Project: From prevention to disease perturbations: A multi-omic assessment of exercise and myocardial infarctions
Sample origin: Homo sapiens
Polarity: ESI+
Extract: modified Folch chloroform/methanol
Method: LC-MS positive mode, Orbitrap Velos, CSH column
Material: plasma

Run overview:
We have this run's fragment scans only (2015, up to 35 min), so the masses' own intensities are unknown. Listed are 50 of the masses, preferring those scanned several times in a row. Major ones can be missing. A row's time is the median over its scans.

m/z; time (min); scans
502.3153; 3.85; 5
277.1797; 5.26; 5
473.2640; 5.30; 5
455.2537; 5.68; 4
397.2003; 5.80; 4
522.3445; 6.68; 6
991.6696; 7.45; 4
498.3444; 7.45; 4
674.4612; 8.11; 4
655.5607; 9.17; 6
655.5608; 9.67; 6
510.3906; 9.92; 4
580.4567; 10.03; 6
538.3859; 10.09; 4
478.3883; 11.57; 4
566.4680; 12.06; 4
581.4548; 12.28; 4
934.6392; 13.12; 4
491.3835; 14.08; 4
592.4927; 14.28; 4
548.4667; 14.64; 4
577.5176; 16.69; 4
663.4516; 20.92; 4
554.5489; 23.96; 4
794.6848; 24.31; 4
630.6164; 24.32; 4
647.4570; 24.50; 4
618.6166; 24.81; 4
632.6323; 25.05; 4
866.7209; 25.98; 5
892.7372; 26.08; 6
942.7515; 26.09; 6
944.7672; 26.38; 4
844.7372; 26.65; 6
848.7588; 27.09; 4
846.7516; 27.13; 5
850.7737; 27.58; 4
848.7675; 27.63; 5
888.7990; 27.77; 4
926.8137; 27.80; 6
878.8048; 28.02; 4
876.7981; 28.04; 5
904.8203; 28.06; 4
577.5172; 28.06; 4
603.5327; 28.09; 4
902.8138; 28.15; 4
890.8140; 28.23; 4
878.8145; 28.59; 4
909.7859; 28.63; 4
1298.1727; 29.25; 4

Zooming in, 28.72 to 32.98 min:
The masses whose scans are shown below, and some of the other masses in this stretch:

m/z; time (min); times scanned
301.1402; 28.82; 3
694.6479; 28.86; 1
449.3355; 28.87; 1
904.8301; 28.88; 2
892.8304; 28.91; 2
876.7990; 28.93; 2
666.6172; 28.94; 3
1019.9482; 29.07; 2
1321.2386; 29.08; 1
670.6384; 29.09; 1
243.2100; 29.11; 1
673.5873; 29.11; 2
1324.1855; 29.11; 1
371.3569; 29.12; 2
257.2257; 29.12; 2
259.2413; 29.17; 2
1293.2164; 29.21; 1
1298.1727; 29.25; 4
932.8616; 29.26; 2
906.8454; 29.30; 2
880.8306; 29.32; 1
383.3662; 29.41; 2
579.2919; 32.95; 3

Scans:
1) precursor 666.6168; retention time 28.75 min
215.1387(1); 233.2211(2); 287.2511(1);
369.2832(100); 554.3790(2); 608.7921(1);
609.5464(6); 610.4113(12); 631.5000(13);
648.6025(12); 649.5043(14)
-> Tentative composition C45H80NO2+. This scan alone may not settle the call. Some main peaks are unassigned, so the spectrum may be mixed.

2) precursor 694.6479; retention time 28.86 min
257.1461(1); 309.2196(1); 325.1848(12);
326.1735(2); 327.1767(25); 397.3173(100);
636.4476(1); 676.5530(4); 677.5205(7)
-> Tentative composition C47H84NO2+. Some main peaks are unassigned, so the spectrum may be mixed.

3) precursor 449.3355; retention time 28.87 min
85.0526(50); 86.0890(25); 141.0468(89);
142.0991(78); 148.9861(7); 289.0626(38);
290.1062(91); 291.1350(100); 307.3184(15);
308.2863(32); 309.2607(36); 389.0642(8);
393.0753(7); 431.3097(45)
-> Tentative composition C26H45N2O4+. This scan alone may not settle the call. Some main peaks are unassigned, so the spectrum may be mixed.

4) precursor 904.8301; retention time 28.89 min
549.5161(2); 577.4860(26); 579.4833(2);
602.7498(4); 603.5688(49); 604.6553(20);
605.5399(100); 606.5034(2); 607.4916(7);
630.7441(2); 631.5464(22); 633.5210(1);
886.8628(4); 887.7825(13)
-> Tentative composition C57H110NO6+. This scan alone may not settle the call. Confidence 0.72.
Annotated peaks: m/z 603.5688 C40H75O3+ | m/z 605.5399 C38H71NO4+• | m/z 607.4916 C37H67O6+

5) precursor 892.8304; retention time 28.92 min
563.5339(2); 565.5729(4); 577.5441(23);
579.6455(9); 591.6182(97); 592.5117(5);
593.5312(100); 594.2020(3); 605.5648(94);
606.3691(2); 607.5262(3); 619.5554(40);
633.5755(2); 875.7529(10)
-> Tentative composition C56H110NO6+.

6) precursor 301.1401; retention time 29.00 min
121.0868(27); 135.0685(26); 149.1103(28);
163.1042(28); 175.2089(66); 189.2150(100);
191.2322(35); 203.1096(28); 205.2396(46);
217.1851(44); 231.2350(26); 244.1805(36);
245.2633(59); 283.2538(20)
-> Tentative composition C16H22NaO4+. This scan alone may not settle the call. Some main peaks are unassigned, so the spectrum may be mixed.

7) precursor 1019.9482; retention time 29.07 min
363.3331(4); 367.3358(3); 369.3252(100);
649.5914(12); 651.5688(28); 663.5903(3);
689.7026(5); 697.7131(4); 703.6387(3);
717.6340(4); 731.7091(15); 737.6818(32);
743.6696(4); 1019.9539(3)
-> Tentative composition C72H123O2+. This scan alone may not settle the call. Some main peaks are unassigned, so the spectrum may be mixed.

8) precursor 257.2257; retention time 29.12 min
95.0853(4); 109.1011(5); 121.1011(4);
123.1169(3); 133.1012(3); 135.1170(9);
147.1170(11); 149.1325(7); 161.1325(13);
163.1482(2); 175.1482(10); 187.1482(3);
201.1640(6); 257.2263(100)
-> Composition C19H29+; not identified further. Confidence 1.00.
Annotated peaks: m/z 95.0853 C7H11+ | m/z 109.1011 C8H13+ | m/z 121.1011 C9H13+ | m/z 123.1169 C9H15+ | m/z 133.1012 C10H13+ | m/z 135.1170 C10H15+ | m/z 147.1170 C11H15+ | m/z 149.1325 C11H17+ | m/z 161.1325 C12H17+ loss of C7H12 | m/z 163.1482 C12H19+ loss of C7H10 | m/z 175.1482 C13H19+ loss of C6H10 | m/z 187.1482 C14H19+ loss of C5H10 | m/z 201.1640 C15H21+ loss of C4H8 | m/z 257.2263 precursor

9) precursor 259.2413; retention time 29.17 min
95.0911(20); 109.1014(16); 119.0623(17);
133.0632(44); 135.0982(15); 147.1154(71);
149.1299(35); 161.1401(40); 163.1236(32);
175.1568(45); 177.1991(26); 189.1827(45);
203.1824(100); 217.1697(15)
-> Composition C19H31+; not identified further. This scan alone may not settle the call. Some main peaks are unassigned, so the spectrum may be mixed.

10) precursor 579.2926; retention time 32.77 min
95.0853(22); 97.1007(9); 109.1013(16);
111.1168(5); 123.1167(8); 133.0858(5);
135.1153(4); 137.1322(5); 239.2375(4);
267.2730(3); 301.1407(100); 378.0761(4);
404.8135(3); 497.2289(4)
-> Tentative composition C32H44NaO8+. Confidence 0.59.
Annotated peaks: m/z 95.0853 C7H11+ | m/z 97.1007 C7H13+ | m/z 109.1013 C8H13+ | m/z 111.1168 C8H15+ | m/z 123.1167 C9H15+ | m/z 137.1322 C10H17+ | m/z 301.1407 C16H22NaO4+

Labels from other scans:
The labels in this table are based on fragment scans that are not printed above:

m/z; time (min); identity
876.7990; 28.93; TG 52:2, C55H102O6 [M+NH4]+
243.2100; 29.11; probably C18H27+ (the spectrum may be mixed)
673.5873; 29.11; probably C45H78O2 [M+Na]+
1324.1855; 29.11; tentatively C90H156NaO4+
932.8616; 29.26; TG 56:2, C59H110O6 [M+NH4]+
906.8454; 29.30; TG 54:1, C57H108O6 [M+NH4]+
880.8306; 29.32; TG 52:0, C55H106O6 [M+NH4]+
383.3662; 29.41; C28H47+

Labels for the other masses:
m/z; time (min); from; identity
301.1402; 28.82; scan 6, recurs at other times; tentatively C16H22NaO4+ (the spectrum may be mixed) (perhaps background, or a peak's tail)
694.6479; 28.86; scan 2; tentatively C47H84NO2+ (the spectrum may be mixed)
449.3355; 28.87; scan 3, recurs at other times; tentatively C26H45N2O4+ (the spectrum may be mixed) (perhaps background, or a peak's tail)
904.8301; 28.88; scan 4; tentatively C57H110NO6+
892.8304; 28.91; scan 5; tentatively C56H110NO6+
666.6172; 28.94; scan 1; tentatively C45H80NO2+ (the spectrum may be mixed)
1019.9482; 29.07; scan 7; tentatively C72H123O2+ (the spectrum may be mixed)
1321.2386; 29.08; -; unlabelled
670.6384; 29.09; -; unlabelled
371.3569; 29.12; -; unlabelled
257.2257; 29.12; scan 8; C19H29+
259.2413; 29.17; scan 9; probably C19H31+ (the spectrum may be mixed)
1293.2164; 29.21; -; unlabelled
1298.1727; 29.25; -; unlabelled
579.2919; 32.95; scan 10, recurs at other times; tentatively C32H44NaO8+ (perhaps background, or a peak's tail)